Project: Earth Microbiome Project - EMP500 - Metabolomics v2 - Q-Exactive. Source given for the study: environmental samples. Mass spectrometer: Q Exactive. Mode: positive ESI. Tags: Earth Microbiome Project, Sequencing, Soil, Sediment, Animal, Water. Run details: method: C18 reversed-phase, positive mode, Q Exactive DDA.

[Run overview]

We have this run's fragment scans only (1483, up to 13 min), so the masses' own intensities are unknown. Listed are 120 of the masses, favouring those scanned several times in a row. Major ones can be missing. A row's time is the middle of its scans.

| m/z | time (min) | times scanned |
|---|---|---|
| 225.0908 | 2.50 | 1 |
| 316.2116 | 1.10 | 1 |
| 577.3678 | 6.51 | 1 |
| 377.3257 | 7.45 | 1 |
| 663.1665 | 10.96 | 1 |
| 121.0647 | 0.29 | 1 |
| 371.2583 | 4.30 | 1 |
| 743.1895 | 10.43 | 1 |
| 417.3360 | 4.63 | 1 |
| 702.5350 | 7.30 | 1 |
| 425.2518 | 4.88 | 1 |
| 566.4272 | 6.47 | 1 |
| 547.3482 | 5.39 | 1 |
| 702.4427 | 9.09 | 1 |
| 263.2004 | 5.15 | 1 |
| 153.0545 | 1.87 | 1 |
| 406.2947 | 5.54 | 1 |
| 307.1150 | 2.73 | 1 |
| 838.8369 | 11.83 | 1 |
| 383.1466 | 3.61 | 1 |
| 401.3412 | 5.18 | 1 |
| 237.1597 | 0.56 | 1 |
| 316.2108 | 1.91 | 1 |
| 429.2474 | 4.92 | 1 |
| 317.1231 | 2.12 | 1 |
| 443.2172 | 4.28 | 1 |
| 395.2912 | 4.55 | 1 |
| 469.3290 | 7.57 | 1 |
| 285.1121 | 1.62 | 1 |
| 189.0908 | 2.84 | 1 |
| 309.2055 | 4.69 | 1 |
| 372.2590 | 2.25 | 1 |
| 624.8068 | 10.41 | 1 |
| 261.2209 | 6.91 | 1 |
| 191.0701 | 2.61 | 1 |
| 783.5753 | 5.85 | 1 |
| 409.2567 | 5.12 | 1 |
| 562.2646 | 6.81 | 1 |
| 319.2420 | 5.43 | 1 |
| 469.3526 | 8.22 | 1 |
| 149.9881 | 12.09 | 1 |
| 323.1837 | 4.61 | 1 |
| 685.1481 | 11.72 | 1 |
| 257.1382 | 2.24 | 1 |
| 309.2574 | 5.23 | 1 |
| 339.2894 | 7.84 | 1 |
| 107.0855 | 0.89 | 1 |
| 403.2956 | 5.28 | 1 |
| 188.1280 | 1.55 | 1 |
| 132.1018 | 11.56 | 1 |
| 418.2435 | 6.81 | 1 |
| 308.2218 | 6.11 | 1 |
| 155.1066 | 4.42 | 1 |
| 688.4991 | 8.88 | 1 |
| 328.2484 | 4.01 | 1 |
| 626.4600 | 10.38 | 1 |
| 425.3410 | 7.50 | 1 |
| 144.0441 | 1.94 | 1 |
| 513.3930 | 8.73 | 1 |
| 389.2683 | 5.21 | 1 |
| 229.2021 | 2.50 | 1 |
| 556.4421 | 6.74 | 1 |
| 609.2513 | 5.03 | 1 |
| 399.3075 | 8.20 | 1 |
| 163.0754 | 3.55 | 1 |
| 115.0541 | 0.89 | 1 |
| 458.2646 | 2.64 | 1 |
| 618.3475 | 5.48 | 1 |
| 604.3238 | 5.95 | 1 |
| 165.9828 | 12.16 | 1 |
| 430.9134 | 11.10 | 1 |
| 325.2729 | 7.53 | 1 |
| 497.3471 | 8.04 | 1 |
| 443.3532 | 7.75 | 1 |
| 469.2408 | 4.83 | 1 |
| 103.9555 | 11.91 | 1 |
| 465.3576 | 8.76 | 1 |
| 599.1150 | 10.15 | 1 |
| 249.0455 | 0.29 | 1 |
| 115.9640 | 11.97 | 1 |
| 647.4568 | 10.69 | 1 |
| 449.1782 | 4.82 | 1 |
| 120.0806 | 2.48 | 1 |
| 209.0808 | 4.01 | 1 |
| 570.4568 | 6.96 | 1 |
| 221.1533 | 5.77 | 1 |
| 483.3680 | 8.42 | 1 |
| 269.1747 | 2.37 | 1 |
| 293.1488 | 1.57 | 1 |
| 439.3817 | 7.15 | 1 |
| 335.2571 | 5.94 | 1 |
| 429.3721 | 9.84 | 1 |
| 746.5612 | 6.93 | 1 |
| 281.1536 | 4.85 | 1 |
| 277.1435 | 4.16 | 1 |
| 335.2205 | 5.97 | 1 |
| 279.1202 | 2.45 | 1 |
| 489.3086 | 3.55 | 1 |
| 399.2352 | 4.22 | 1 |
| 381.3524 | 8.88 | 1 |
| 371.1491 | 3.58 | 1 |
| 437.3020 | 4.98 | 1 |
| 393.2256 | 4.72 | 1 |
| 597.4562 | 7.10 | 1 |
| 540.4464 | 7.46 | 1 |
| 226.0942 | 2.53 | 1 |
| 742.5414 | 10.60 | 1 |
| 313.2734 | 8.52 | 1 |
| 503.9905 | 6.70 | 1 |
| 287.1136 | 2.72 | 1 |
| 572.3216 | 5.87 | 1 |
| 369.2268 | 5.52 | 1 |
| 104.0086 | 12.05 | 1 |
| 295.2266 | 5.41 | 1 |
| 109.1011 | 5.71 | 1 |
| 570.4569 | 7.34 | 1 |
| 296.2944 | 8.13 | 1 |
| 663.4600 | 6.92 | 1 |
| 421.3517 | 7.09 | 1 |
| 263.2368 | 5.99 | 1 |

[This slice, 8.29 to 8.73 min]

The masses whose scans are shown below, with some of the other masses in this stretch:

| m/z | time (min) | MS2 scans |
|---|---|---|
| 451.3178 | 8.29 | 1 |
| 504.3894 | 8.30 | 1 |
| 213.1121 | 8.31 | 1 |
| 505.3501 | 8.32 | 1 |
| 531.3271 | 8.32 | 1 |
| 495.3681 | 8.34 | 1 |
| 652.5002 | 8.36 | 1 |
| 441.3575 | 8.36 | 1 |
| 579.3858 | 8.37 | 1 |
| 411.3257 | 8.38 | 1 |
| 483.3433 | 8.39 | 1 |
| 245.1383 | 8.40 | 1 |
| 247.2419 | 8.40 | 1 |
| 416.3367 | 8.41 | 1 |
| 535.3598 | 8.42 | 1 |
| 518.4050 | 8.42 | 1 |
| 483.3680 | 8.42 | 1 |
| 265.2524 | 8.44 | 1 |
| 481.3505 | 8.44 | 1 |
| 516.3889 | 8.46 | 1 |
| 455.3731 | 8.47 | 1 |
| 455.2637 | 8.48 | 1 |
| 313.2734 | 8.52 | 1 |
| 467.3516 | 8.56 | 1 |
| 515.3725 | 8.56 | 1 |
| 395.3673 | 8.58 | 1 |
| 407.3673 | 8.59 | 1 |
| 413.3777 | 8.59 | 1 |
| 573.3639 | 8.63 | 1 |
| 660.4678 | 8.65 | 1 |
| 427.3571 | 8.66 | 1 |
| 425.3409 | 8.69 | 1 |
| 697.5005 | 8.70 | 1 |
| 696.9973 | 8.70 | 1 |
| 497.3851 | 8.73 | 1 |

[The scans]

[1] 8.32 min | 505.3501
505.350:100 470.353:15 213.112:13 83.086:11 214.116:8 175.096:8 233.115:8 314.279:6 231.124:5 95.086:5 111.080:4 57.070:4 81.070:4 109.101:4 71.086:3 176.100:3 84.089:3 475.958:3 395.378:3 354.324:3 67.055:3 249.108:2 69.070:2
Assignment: Best ion formula, uncertain: C28H50NaO6+. This scan alone may not settle the call. Estimated probability 0.74.
Peaks:
m/z 505.350 C28H50NaO6+ (precursor)
m/z 233.115 C12H18NaO3+
m/z 213.112 C11H17O4+
m/z 175.096 C8H15O4+
m/z 111.080 C7H11O+
m/z 109.101 C8H13+
m/z 95.086 C7H11+
m/z 83.086 C6H11+
m/z 81.070 C6H9+
m/z 71.086 C5H11+
m/z 69.070 C5H9+
m/z 67.055 C5H7+
m/z 57.070 C4H9+

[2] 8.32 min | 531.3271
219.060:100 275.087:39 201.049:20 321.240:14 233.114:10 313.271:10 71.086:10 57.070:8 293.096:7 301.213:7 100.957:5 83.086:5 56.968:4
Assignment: Small ions: 71.086 C5H11+, 57.070 C4H9+.

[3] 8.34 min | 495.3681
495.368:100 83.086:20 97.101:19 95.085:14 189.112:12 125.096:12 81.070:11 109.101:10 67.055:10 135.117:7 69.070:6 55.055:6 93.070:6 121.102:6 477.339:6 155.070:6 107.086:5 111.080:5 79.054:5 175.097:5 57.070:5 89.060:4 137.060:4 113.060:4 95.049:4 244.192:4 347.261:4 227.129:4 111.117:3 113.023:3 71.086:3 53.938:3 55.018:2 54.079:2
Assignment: Formula candidates: C29H51O6+, score 0.90. Top candidate: [M+H]+ of C29H50O6. If C29H51O6+: assigned product ions: 189.112 C9H17O4+, 175.097 C8H15O4+, 155.070 C8H11O3+, 137.060 C8H9O2+, 135.117 C10H15+, 125.096 C8H13O+, 121.102 C9H13+, 113.060 C6H9O2+, 113.023 C5H5O3+, 111.117 C8H15+, 111.080 C7H11O+, 109.101 C8H13+, 107.086 C8H11+, 97.101 C7H13+, 95.085 C7H11+, 95.049 C6H7O+, 93.070 C7H9+, 83.086 C6H11+, 81.070 C6H9+, 79.054 C6H7+, 71.086 C5H11+, 69.070 C5H9+, 67.055 C5H7+, 57.070 C4H9+, 55.055 C4H7+, 55.018 C3H3O+.

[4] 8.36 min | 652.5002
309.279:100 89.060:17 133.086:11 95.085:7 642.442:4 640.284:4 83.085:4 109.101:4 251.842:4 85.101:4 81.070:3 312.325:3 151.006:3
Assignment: [M+NH4]+ of C34H66O10; a weak lead is CCCCCCCCC=CCCCCCCCC(=O)OCCOCCOCCOCCOCCOCCOCCOCCO or something close to it. Estimated probability 0.56. Likely class: Fatty Acyls.
Peaks:
m/z 309.279 C20H37O2+
m/z 95.085 C7H11+

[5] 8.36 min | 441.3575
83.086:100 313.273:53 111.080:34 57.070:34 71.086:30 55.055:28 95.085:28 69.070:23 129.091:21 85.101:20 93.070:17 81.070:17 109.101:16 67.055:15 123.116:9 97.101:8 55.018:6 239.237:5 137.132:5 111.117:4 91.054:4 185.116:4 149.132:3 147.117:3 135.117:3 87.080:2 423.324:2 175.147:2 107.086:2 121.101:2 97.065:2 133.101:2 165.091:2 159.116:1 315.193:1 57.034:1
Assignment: Best ion formula, uncertain: C26H49O5+. This ion alone may not settle the call. Estimated probability 0.67.
Peaks:
m/z 313.273 C19H37O3+
m/z 239.237 C16H31O+
m/z 137.132 C10H17+
m/z 129.091 C7H13O2+
m/z 123.116 C9H15+
m/z 111.117 C8H15+
m/z 111.080 C7H11O+
m/z 109.101 C8H13+
m/z 97.101 C7H13+
m/z 95.085 C7H11+
m/z 93.070 C7H9+
m/z 85.101 C6H13+
m/z 83.086 C6H11+
m/z 81.070 C6H9+
m/z 71.086 C5H11+
m/z 69.070 C5H9+
m/z 67.055 C5H7+
m/z 57.070 C4H9+
m/z 55.055 C4H7+
m/z 55.018 C3H3O+

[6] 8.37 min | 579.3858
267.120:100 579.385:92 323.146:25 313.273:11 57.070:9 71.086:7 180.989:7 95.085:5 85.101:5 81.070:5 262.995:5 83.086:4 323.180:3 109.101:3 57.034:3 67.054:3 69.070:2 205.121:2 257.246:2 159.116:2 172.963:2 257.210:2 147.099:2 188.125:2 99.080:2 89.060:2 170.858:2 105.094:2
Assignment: Best ion formula, uncertain: C31H56NaO8+.
Peaks:
m/z 579.385 C31H56NaO8+ (precursor)
m/z 323.146 C15H24NaO6+
m/z 313.273 C19H37O3+
m/z 267.120 C12H20NaO5+
m/z 95.085 C7H11+
m/z 85.101 C6H13+
m/z 81.070 C6H9+
m/z 71.086 C5H11+
m/z 57.070 C4H9+

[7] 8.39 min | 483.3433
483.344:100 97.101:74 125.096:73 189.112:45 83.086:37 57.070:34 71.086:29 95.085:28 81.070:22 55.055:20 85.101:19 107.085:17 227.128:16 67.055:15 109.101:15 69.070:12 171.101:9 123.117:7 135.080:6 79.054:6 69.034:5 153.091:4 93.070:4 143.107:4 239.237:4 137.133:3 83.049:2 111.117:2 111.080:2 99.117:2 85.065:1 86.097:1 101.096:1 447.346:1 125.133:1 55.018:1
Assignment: Best ion formula, uncertain: C29H48NaO4+. This ion alone may not settle the call. Estimated probability 0.60.
Peaks:
m/z 483.344 C29H48NaO4+ (precursor)
m/z 239.237 C16H31O+
m/z 227.128 C12H19O4+
m/z 189.112 C9H17O4+
m/z 171.101 C9H15O3+
m/z 153.091 C9H13O2+
m/z 143.107 C8H15O2+
m/z 135.080 C9H11O+
m/z 125.096 C8H13O+
m/z 123.117 C9H15+
m/z 109.101 C8H13+
m/z 107.085 C8H11+
m/z 97.101 C7H13+
m/z 95.085 C7H11+
m/z 93.070 C7H9+
m/z 85.101 C6H13+
m/z 83.086 C6H11+
m/z 81.070 C6H9+
m/z 79.054 C6H7+
m/z 71.086 C5H11+
m/z 69.070 C5H9+
m/z 69.034 C4H5O+
m/z 67.055 C5H7+
m/z 57.070 C4H9+
m/z 55.055 C4H7+

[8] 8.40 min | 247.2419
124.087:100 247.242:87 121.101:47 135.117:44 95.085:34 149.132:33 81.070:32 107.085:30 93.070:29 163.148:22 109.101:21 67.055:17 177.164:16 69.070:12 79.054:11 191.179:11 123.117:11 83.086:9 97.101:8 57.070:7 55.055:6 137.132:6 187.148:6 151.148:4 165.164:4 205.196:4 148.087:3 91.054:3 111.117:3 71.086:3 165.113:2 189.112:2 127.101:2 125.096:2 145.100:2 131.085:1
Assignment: Composition C18H31+; not identified further. Estimated probability 1.00.
Chance of each structure:
octadeca-7,9,12-trien-6-ol, CCCCCC=CCC=CC=CC(O)CCCCC as [M+H-H2O]+ 0.16
octadeca-9,12,15-trien-8-ol, CCC=CCC=CCC=CC(O)CCCCCCC as [M+H-H2O]+ 0.08
octadeca-3,6,9,12-tetraene, CCC=CCC=CCC=CCC=CCCCCC as [M+H]+ 0.06
none of these 0.70
Peaks:
m/z 247.242 C18H31+ (precursor)
m/z 205.196 C15H25+ (C3H6 lost)
m/z 191.179 C14H23+ (C4H8 lost)
m/z 177.164 C13H21+ (C5H10 lost)
m/z 165.164 C12H21+ (C6H10 lost)
m/z 163.148 C12H19+ (C6H12 lost)
m/z 151.148 C11H19+ (C7H12 lost)
m/z 149.132 C11H17+ (C7H14 lost)
m/z 137.132 C10H17+
m/z 135.117 C10H15+
m/z 123.117 C9H15+
m/z 121.101 C9H13+
m/z 109.101 C8H13+
m/z 107.085 C8H11+
m/z 97.101 C7H13+
m/z 95.085 C7H11+
m/z 93.070 C7H9+
m/z 83.086 C6H11+
m/z 81.070 C6H9+
m/z 79.054 C6H7+
m/z 69.070 C5H9+
m/z 67.055 C5H7+
m/z 57.070 C4H9+
m/z 55.055 C4H7+

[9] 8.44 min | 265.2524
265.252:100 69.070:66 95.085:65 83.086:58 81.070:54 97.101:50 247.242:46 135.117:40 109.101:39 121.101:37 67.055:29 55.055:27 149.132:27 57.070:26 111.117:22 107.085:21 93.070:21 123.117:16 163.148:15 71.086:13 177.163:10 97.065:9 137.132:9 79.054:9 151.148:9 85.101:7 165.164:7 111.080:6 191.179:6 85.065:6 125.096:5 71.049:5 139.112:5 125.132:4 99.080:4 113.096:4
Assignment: C18H34O2, seen as [M+H-H2O]+: FA 18:1. Double-bond position and branching are not determined. Compound class: fatty acid.
Peaks:
m/z 265.252 C18H33O+ (precursor)
m/z 247.242 C18H31+ (H2O lost)
m/z 191.179 C14H23+ (C4H10O lost)
m/z 177.163 C13H21+ (C5H12O lost)
m/z 165.164 C12H21+
m/z 163.148 C12H19+
m/z 151.148 C11H19+
m/z 149.132 C11H17+
m/z 139.112 C9H15O+
m/z 137.132 C10H17+
m/z 135.117 C10H15+
m/z 125.132 C9H17+
m/z 125.096 C8H13O+
m/z 123.117 C9H15+
m/z 121.101 C9H13+
m/z 111.117 C8H15+
m/z 111.080 C7H11O+
m/z 109.101 C8H13+
m/z 107.085 C8H11+
m/z 99.080 C6H11O+
m/z 97.101 C7H13+
m/z 97.065 C6H9O+
m/z 95.085 C7H11+
m/z 93.070 C7H9+
m/z 85.101 C6H13+
m/z 85.065 C5H9O+
m/z 83.086 C6H11+
m/z 81.070 C6H9+
m/z 79.054 C6H7+
m/z 71.086 C5H11+
m/z 71.049 C4H7O+
m/z 69.070 C5H9+
m/z 67.055 C5H7+
m/z 57.070 C4H9+
m/z 55.055 C4H7+

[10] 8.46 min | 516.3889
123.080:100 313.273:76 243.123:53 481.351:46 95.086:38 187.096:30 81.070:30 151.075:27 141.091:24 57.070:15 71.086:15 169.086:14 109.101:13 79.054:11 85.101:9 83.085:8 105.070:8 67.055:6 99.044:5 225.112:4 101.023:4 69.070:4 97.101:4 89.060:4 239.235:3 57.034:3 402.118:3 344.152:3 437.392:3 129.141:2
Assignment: Best ion formula, uncertain: C28H54NO7+.
Peaks:
m/z 481.351 C28H49O6+ (H2O + NH3 lost)
m/z 313.273 C19H37O3+
m/z 243.123 C12H19O5+
m/z 225.112 C12H17O4+
m/z 187.096 C9H15O4+
m/z 169.086 C9H13O3+
m/z 151.075 C9H11O2+
m/z 141.091 C8H13O2+
m/z 123.080 C8H11O+
m/z 109.101 C8H13+
m/z 105.070 C8H9+
m/z 101.023 C4H5O3+
m/z 99.044 C5H7O2+
m/z 97.101 C7H13+
m/z 95.086 C7H11+
m/z 85.101 C6H13+
m/z 83.085 C6H11+
m/z 81.070 C6H9+
m/z 79.054 C6H7+
m/z 71.086 C5H11+
m/z 69.070 C5H9+
m/z 67.055 C5H7+
m/z 57.070 C4H9+

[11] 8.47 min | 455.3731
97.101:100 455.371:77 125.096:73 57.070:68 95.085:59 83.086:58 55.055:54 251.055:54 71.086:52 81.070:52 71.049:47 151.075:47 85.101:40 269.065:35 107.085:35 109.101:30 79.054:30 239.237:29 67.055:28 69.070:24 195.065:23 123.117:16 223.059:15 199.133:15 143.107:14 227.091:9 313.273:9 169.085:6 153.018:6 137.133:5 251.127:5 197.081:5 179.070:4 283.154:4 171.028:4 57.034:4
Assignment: Best ion formula, uncertain: C27H51O5+. Estimated probability 0.88. Likely class: Glycerolipids.
Peaks:
m/z 455.371 C27H51O5+ (precursor)
m/z 313.273 C19H37O3+
m/z 239.237 C16H31O+
m/z 199.133 C11H19O3+
m/z 197.081 C10H13O4+
m/z 179.070 C10H11O3+
m/z 169.085 C9H13O3+
m/z 151.075 C9H11O2+
m/z 143.107 C8H15O2+
m/z 137.133 C10H17+
m/z 125.096 C8H13O+
m/z 123.117 C9H15+
m/z 109.101 C8H13+
m/z 107.085 C8H11+
m/z 97.101 C7H13+
m/z 95.085 C7H11+
m/z 85.101 C6H13+
m/z 83.086 C6H11+
m/z 81.070 C6H9+
m/z 79.054 C6H7+
m/z 71.086 C5H11+
m/z 71.049 C4H7O+
m/z 69.070 C5H9+
m/z 67.055 C5H7+
m/z 57.070 C4H9+
m/z 57.034 C3H5O+
m/z 55.055 C4H7+

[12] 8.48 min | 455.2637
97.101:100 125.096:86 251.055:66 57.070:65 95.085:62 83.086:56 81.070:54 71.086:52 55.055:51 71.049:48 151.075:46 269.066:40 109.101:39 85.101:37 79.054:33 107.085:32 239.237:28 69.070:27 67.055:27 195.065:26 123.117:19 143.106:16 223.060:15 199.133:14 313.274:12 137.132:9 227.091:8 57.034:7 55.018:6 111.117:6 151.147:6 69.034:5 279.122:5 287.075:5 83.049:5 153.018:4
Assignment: Best ion formula, uncertain: C24H39O8+. Estimated probability 0.74.
Peaks:
m/z 287.075 C12H15O8+
m/z 279.122 C15H19O5+
m/z 269.066 C12H13O7+
m/z 239.237 C16H31O+
m/z 227.091 C11H15O5+
m/z 223.060 C11H11O5+
m/z 199.133 C11H19O3+
m/z 195.065 C10H11O4+
m/z 153.018 C7H5O4+
m/z 151.147 C11H19+
m/z 151.075 C9H11O2+
m/z 143.106 C8H15O2+
m/z 137.132 C10H17+
m/z 125.096 C8H13O+
m/z 123.117 C9H15+
m/z 111.117 C8H15+
m/z 109.101 C8H13+
m/z 107.085 C8H11+
m/z 97.101 C7H13+
m/z 95.085 C7H11+
m/z 85.101 C6H13+
m/z 83.086 C6H11+
m/z 83.049 C5H7O+
m/z 81.070 C6H9+
m/z 79.054 C6H7+
m/z 71.086 C5H11+
m/z 71.049 C4H7O+
m/z 69.070 C5H9+
m/z 69.034 C4H5O+
m/z 67.055 C5H7+
m/z 57.070 C4H9+
m/z 57.034 C3H5O+
m/z 55.055 C4H7+
m/z 55.018 C3H3O+

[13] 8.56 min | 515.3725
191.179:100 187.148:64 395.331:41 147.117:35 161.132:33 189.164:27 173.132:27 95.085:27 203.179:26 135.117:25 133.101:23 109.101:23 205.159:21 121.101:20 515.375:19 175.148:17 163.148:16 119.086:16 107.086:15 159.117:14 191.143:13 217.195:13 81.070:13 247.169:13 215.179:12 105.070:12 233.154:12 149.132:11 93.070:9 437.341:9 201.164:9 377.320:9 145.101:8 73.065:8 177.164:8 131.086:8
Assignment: Composition C32H51O5+; not identified further. Estimated probability 1.00.
Peaks:
m/z 515.375 C32H51O5+ (precursor)
m/z 437.341 C30H45O2+ (C2H6O3 lost)
m/z 395.331 C28H43O+
m/z 377.320 C28H41+
m/z 247.169 C16H23O2+
m/z 233.154 C15H21O2+
m/z 217.195 C16H25+
m/z 215.179 C16H23+
m/z 205.159 C14H21O+
m/z 203.179 C15H23+
m/z 201.164 C15H21+
m/z 191.179 C14H23+
m/z 191.143 C13H19O+
m/z 189.164 C14H21+
m/z 187.148 C14H19+
m/z 177.164 C13H21+
m/z 175.148 C13H19+
m/z 173.132 C13H17+
m/z 163.148 C12H19+
m/z 161.132 C12H17+
m/z 159.117 C12H15+
m/z 149.132 C11H17+
m/z 147.117 C11H15+
m/z 145.101 C11H13+
m/z 135.117 C10H15+
m/z 133.101 C10H13+
m/z 131.086 C10H11+
m/z 121.101 C9H13+
m/z 119.086 C9H11+
m/z 109.101 C8H13+
m/z 107.086 C8H11+
m/z 105.070 C8H9+
m/z 95.085 C7H11+
m/z 93.070 C7H9+
m/z 81.070 C6H9+
m/z 73.065 C4H9O+

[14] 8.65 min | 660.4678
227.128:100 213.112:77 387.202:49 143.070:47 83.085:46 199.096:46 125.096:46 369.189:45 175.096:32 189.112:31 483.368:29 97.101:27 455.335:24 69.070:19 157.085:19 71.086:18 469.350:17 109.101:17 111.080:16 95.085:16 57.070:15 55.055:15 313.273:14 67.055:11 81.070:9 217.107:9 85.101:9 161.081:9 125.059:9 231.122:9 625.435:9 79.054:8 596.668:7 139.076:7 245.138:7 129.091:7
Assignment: Best ion formula, uncertain: C35H66NO10+.
Peaks:
m/z 483.368 C28H51O6+
m/z 455.335 C26H47O6+
m/z 387.202 C19H31O8+
m/z 313.273 C19H37O3+
m/z 245.138 C12H21O5+
m/z 231.122 C11H19O5+
m/z 227.128 C12H19O4+
m/z 217.107 C10H17O5+
m/z 213.112 C11H17O4+
m/z 199.096 C10H15O4+
m/z 189.112 C9H17O4+
m/z 175.096 C8H15O4+
m/z 161.081 C7H13O4+
m/z 157.085 C8H13O3+
m/z 143.070 C7H11O3+
m/z 139.076 C8H11O2+
m/z 129.091 C7H13O2+
m/z 125.096 C8H13O+
m/z 125.059 C7H9O2+
m/z 111.080 C7H11O+
m/z 109.101 C8H13+
m/z 97.101 C7H13+
m/z 95.085 C7H11+
m/z 85.101 C6H13+
m/z 83.085 C6H11+
m/z 81.070 C6H9+
m/z 79.054 C6H7+
m/z 71.086 C5H11+
m/z 69.070 C5H9+
m/z 67.055 C5H7+
m/z 57.070 C4H9+
m/z 55.055 C4H7+

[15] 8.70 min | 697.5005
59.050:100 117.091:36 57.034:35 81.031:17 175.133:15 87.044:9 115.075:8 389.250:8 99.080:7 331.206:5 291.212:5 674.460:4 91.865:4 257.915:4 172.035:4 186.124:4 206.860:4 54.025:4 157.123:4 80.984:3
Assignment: Formula candidates: C41H70NaO7+, score 0.25. Small ions: 117.091 C6H13O2+, 115.075 C6H11O2+, 99.080 C6H11O+, 87.044 C4H7O2+, 59.050 C3H7O+, 57.034 C3H5O+.

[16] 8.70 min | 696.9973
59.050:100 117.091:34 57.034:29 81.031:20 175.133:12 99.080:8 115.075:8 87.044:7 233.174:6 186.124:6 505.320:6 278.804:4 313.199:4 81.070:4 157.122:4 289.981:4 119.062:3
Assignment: Small ions: 117.091 C6H13O2+, 115.075 C6H11O2+, 99.080 C6H11O+, 87.044 C4H7O2+, 59.050 C3H7O+, 57.034 C3H5O+.

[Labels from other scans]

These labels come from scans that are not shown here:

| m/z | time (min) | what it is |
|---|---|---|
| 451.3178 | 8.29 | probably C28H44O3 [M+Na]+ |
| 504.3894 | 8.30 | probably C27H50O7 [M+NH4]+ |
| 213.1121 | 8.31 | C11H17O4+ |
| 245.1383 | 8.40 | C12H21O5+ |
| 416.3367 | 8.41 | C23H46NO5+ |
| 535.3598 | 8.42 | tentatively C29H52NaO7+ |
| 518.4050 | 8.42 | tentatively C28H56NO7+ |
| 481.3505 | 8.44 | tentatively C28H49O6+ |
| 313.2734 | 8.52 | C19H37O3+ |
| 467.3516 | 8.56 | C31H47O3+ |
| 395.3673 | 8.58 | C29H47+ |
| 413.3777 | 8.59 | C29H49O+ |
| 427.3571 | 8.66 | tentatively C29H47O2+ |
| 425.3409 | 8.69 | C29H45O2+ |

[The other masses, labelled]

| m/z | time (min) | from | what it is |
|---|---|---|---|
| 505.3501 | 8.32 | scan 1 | tentatively C28H50NaO6+ |
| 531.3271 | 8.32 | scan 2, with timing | probably [M+2Na-H]+ of the molecule that gives 504.3894 (C27H50O7) |
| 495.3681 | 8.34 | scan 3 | not assigned |
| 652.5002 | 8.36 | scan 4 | tentatively CCCCCCCCC=CCCCCCCCC(=O)OCCOCCOCCOCCOCCOCCOCCOCCO or an isomer, C34H66O10 [M+NH4]+, usually a lab contaminant |
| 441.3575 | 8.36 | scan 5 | tentatively C26H49O5+ |
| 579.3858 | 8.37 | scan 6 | tentatively C31H56NaO8+ |
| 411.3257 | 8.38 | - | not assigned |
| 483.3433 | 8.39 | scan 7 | tentatively C29H48NaO4+ |
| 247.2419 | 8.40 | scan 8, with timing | probably [M+H-2H2O]+ of the molecule that gives 265.2524 (putatively FA 18:1) |
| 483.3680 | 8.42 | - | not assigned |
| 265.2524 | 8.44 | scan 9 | putatively FA 18:1, C18H34O2 [M+H-H2O]+ |
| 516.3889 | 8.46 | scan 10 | tentatively C28H54NO7+ |
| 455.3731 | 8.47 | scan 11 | tentatively C27H51O5+ |
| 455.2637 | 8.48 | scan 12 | tentatively C24H39O8+ |
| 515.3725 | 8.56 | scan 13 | C32H51O5+ |
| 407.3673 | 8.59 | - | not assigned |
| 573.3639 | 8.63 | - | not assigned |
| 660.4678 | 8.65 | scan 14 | tentatively C35H66NO10+ |
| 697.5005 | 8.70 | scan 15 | not assigned |
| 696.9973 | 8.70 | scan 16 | not assigned |
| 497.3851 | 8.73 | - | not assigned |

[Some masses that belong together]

- At 8.30 min, 2 masses probably come from one molecule, C27H50O7: 504.3894 [M+NH4]+ and 531.3271 [M+2Na-H]+.
- At 8.44 min, 2 masses probably come from one molecule, putatively FA 18:1 (C18H34O2): 265.2524 [M+H-H2O]+ and 247.2419 [M+H-2H2O]+.